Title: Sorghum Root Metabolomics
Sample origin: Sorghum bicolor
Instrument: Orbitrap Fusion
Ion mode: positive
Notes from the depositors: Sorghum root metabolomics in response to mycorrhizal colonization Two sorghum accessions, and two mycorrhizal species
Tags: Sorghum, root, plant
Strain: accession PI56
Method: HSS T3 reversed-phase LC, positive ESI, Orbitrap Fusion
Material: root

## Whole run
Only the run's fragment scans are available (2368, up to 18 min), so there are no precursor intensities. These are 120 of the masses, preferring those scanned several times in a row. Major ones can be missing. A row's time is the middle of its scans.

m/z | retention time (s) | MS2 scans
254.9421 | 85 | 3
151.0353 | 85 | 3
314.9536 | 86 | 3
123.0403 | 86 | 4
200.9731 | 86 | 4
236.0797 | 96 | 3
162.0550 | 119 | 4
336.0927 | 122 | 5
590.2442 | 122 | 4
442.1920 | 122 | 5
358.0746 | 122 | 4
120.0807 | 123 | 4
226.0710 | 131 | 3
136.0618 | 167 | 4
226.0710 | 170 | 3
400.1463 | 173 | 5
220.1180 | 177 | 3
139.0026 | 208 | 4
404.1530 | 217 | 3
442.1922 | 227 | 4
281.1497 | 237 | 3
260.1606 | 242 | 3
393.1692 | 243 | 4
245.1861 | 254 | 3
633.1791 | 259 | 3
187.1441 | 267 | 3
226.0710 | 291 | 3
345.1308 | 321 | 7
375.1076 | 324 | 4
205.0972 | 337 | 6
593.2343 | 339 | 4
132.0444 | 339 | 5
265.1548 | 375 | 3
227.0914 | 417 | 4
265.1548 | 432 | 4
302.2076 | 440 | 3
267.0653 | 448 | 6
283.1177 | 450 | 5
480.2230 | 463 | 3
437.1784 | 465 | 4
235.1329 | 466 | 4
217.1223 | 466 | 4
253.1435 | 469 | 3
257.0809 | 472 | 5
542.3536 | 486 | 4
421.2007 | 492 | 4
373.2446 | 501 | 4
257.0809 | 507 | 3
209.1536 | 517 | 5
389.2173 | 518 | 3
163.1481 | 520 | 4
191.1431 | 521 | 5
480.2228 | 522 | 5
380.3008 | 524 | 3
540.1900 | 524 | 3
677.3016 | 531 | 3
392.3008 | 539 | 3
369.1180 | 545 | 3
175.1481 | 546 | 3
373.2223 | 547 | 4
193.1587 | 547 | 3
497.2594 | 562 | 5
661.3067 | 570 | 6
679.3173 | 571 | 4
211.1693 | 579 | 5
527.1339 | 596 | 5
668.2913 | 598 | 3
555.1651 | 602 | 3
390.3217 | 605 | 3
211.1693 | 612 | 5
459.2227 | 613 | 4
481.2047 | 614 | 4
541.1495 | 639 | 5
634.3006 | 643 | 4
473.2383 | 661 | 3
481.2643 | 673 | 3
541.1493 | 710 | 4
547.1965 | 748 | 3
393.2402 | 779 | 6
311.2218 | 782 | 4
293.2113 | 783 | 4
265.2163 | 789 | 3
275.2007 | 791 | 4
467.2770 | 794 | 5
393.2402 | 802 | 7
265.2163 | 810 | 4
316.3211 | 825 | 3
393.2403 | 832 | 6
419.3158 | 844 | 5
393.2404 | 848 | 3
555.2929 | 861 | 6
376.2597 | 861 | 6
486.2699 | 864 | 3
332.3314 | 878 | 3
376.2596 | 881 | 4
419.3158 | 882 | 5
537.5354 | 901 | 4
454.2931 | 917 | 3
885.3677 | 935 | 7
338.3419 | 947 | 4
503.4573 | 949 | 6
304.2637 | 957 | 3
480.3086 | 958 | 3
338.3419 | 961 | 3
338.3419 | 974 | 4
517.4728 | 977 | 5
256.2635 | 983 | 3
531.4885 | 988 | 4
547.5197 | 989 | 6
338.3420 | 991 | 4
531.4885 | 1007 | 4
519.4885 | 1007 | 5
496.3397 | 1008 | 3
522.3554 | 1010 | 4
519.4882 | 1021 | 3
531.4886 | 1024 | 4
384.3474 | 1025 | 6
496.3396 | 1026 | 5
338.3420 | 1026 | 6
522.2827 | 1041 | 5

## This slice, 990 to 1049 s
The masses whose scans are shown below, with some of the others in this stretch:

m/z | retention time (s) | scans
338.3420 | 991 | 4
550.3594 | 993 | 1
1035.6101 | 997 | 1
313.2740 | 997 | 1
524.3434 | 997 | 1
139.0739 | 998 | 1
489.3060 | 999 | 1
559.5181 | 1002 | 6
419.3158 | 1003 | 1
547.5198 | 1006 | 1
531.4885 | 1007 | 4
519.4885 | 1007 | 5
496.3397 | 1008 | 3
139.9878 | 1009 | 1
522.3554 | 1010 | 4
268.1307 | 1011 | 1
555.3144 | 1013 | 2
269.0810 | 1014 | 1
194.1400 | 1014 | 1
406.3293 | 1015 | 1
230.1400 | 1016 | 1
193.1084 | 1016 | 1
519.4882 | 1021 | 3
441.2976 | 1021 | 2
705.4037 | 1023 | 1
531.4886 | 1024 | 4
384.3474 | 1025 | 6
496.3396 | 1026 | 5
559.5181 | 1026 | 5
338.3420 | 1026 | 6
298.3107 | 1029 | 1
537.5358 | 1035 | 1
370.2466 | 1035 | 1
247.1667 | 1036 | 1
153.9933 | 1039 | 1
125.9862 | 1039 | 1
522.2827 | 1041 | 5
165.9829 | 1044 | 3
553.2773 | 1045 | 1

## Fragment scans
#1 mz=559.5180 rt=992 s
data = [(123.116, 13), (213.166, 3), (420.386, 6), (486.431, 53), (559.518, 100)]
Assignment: Ion formula C34H68N2NaO2+; adduct and structure open. This ion alone may not settle the call.

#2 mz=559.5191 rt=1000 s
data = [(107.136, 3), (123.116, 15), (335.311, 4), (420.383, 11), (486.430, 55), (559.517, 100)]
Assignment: Ion formula probably C34H68N2NaO2+. This ion alone may not settle the call.

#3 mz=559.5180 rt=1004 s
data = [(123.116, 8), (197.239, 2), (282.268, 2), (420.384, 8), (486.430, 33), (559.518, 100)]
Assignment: Ion formula C34H68N2NaO2+; adduct and structure open. This ion alone may not settle the call.

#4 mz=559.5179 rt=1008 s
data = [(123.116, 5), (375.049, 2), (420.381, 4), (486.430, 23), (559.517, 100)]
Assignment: Ion formula C34H68N2NaO2+; adduct and structure open. This ion alone may not settle the call.

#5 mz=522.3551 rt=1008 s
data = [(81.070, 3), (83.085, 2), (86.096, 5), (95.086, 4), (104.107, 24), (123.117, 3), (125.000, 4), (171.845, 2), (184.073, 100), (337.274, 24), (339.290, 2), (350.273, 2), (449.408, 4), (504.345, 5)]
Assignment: LPC 18:1, C26H52NO7P, [M+H]+; lysophosphatidylcholine by its class-specific fragments.
Peaks: 86.096: C5H12N+; 95.086: C7H11+; 104.107: C5H14NO+; 184.073: C5H15NO4P+

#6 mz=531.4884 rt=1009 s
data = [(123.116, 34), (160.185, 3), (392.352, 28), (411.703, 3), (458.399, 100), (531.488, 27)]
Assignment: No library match. Tentative formulas, best first: C34H63N2O2+, score 0.84. The first would be C34H62N2O2 as [M+H]+. Assuming C34H63N2O2+: assigned ions: 458.399 C30H52NO2+, 392.352 C25H46NO2+, 123.116 C9H15+.

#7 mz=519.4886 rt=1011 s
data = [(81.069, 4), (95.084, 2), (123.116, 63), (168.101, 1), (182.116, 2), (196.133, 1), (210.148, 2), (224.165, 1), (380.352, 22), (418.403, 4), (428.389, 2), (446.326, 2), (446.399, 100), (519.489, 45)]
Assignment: Ion C33H63N2O2+, likely [M+H]+ of C33H62N2O2; structure open.
Peaks: 81.069: C6H9+; 123.116: C9H15+; 380.352: C24H46NO2+; 446.399: C29H52NO2+ (C4H11N lost); 519.489: precursor
Possible structures for C33H62N2O2 [M+H]+ (probability): 0.19 CCCCCCCCCCCCCCCCCCCCC1CC(=O)N(C2CC(C)(C)NC(C)(C)C2)C1=O (in silico); 0.81 other

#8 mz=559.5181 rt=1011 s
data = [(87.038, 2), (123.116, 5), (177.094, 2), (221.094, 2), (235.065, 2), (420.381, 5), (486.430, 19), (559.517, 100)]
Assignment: Ion formula C34H68N2NaO2+; adduct and structure open. This ion alone may not settle the call.

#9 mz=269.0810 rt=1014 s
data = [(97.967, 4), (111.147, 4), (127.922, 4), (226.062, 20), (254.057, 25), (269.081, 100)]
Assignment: Ion C16H13O4+, likely [M+H]+ of C16H12O4; structure open.
Peaks: 226.062: C14H10O3+•; 254.057: C15H10O4+•; 269.081: precursor
Possible structures for C16H12O4 [M+H]+ (probability): 0.11 Tectochrysin, COc1cc(O)c2c(=O)cc(-c3ccccc3)oc2c1; 0.04 2-(5-hydroxy-2-methoxyphenyl)chromen-4-one, COc1ccc(O)cc1-c1cc(=O)c2ccccc2o1; 0.85 other

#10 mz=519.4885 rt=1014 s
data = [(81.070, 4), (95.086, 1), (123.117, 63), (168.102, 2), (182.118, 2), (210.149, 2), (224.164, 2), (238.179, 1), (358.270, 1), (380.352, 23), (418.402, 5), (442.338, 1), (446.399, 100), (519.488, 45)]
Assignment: Ion C33H63N2O2+, likely [M+H]+ of C33H62N2O2; structure open.

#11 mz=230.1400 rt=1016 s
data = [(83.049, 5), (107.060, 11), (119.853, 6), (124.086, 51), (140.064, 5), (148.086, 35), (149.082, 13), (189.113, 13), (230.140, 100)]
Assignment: Ion formula C12H16N5+; adduct and structure open. Class: Diazines.
Peaks: 107.060: C6H7N2+; 124.086: C6H10N3+; 148.086: C8H10N3+ (C4H6N2 lost); 149.082: C7H9N4+ (C5H7N lost); 189.113: C10H13N4+ (C2H3N lost); 230.140: precursor

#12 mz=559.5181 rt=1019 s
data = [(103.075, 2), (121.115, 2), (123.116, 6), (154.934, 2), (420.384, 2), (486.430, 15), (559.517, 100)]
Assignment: Ion formula C34H68N2NaO2+; adduct and structure open. This ion alone may not settle the call.

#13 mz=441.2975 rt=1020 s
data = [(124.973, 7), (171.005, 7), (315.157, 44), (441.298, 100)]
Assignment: Ion C26H42NaO4+, likely [M+Na]+ of C26H42O4; structure open. Class: Benzene and substituted derivatives.
Peaks: 315.157: C17H24NaO4+; 441.298: precursor

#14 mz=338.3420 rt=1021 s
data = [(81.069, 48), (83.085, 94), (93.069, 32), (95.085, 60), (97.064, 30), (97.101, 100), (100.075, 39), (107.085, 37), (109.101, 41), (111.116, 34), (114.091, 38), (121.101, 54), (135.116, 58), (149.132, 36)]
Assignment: Ion formula C22H44NO+; adduct and structure open. Class: Fatty Acyls.
Peaks: 81.069: C6H9+; 83.085: C6H11+; 93.069: C7H9+; 95.085: C7H11+; 97.064: C6H9O+; 97.101: C7H13+; 100.075: C5H10NO+; 107.085: C8H11+; 109.101: C8H13+; 111.116: C8H15+; 114.091: C6H12NO+; 121.101: C9H13+; 135.116: C10H15+; 149.132: C11H17+

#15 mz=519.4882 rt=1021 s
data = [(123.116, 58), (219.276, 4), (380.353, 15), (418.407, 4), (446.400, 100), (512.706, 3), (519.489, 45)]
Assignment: Ion C33H63N2O2+, likely [M+H]+ of C33H62N2O2; structure open.

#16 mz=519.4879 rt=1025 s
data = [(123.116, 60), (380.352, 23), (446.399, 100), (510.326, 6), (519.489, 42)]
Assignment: Ion C33H63N2O2+, likely [M+H]+ of C33H62N2O2; structure open.

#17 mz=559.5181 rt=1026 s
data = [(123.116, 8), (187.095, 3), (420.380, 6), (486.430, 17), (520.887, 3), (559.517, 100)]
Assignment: Ion formula C34H68N2NaO2+; adduct and structure open. This ion alone may not settle the call.

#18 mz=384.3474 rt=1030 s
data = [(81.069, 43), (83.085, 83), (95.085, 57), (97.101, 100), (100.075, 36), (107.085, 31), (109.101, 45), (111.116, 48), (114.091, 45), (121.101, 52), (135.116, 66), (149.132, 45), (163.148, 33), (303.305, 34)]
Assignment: Ion C23H46NO3+, likely [M+H]+ of C23H45NO3; structure open. Class: Fatty Acyls.
Peaks: 81.069: C6H9+; 83.085: C6H11+; 95.085: C7H11+; 97.101: C7H13+; 100.075: C5H10NO+; 107.085: C8H11+; 109.101: C8H13+; 111.116: C8H15+; 114.091: C6H12NO+; 121.101: C9H13+; 135.116: C10H15+; 149.132: C11H17+; 163.148: C12H19+; 303.305: C22H39+
Possible structures for C23H45NO3 [M+H]+ (probability): 0.13 23-amino-23-oxotricosanoic acid, NC(=O)CCCCCCCCCCCCCCCCCCCCCC(=O)O; 0.87 other

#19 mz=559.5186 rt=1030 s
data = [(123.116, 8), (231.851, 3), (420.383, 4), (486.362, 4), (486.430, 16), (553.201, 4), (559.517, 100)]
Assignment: Ion formula probably C34H68N2NaO2+. This ion alone may not settle the call.

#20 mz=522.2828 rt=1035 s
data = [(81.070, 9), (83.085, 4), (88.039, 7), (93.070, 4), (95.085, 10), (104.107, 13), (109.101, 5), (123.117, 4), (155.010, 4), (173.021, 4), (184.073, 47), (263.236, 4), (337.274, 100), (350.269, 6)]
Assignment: Ion C24H45NO9P+, likely [M+H]+ of C24H44NO9P; structure open. Class: Glycerophospholipids.
Peaks: 81.070: C6H9+; 83.085: C6H11+; 88.039: C3H6NO2+; 95.085: C7H11+; 104.107: C5H14NO+; 109.101: C8H13+; 155.010: C3H8O5P+; 184.073: C5H15NO4P+; 263.236: C18H31O+; 337.274: C21H37O3+

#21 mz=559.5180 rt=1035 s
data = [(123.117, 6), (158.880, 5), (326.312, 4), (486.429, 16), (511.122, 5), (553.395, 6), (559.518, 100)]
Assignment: Ion formula C34H68N2NaO2+; adduct and structure open. This ion alone may not settle the call.

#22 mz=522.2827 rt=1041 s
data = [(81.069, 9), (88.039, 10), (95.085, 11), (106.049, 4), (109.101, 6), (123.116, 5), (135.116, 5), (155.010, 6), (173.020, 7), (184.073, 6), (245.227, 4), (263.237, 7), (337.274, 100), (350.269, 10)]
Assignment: Ion C24H45NO9P+, likely [M+H]+ of C24H44NO9P; structure open. Class: Glycerophospholipids.
Peaks: 81.069: C6H9+; 88.039: C3H6NO2+; 95.085: C7H11+; 106.049: C3H8NO3+; 109.101: C8H13+; 123.116: C9H15+; 135.116: C10H15+; 155.010: C3H8O5P+; 173.020: C3H10O6P+; 184.073: C5H15NO4P+; 263.237: C18H31O+; 350.269: C21H36NO3+

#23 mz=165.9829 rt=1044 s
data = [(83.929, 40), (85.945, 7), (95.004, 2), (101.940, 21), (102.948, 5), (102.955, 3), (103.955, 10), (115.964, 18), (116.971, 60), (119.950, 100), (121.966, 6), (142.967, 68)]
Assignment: Likely inorganic or metal-containing ion.

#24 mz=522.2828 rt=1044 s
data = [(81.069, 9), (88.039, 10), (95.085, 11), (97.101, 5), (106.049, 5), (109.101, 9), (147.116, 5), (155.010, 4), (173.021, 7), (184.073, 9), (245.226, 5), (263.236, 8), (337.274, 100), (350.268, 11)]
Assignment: Ion C24H45NO9P+, likely [M+H]+ of C24H44NO9P; structure open. Class: Glycerophospholipids.
Peaks: 81.069: C6H9+; 88.039: C3H6NO2+; 95.085: C7H11+; 97.101: C7H13+; 106.049: C3H8NO3+; 109.101: C8H13+; 147.116: C11H15+; 155.010: C3H8O5P+; 173.021: C3H10O6P+; 184.073: C5H15NO4P+; 245.226: C18H29+; 263.236: C18H31O+; 337.274: C21H37O3+; 350.268: C21H36NO3+

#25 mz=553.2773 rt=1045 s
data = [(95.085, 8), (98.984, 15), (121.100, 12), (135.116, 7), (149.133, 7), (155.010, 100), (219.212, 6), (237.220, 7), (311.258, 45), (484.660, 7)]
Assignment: A weak lead: LPI 16:1, C25H47O12P, [M+H-H2O]+.
Peaks: 95.085: C7H11+; 98.984: H4O4P+; 121.100: C9H13+; 135.116: C10H15+; 149.133: C11H17+; 155.010: C3H8O5P+; 237.220: C16H29O+; 311.258: C19H35O3+

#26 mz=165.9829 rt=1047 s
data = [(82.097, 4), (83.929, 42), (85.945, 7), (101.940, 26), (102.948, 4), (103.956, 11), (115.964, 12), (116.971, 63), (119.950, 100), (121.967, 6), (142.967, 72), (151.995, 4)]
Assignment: Likely inorganic or metal-containing ion.

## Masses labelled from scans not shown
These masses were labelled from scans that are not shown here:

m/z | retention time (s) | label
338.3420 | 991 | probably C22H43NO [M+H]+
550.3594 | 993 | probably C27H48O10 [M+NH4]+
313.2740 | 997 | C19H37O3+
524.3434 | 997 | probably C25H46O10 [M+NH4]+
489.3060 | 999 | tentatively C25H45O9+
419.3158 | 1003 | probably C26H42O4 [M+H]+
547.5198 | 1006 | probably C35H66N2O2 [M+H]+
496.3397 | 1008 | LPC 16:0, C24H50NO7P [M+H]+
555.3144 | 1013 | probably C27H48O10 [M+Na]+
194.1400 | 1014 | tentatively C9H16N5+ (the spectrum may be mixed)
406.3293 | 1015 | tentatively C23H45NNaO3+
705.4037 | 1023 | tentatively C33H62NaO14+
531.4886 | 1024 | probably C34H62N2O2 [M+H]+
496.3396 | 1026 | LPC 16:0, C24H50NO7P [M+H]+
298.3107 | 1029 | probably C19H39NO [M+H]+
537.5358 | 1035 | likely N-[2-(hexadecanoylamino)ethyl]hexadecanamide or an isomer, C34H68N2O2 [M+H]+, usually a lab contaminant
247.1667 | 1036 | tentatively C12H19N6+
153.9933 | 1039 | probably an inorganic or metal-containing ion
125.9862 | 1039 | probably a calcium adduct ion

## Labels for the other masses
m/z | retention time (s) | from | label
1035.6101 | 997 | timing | probably [2M+Na]+ of the molecule that gives 524.3434 (C25H46O10)
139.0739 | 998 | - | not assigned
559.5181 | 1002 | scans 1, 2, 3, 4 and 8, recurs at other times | probably C34H68N2NaO2+ (perhaps background, or a peak's tail)
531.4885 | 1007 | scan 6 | not assigned
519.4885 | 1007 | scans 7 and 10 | probably C33H62N2O2 [M+H]+
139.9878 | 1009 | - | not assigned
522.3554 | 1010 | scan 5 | LPC 18:1, C26H52NO7P [M+H]+
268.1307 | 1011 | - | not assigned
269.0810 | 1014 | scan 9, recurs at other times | probably C16H12O4 [M+H]+ (perhaps background, or a peak's tail)
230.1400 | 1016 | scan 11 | C12H16N5+
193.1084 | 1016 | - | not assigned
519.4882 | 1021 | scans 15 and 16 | probably C33H62N2O2 [M+H]+
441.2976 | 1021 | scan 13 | probably C26H42O4 [M+Na]+
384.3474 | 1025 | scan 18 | probably C23H45NO3 [M+H]+
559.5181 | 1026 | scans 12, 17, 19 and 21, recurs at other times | probably C34H68N2NaO2+ (perhaps background, or a peak's tail)
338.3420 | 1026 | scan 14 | C22H44NO+
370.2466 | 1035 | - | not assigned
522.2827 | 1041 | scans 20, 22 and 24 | probably C24H44NO9P [M+H]+
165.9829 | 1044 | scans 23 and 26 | probably an inorganic or metal-containing ion
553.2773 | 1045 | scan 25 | tentatively LPI 16:1, C25H47O12P [M+H-H2O]+

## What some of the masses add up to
- At 997 s, 2 masses probably come from one molecule, C25H46O10: 524.3434 [M+NH4]+ and 1035.6101 [2M+Na]+.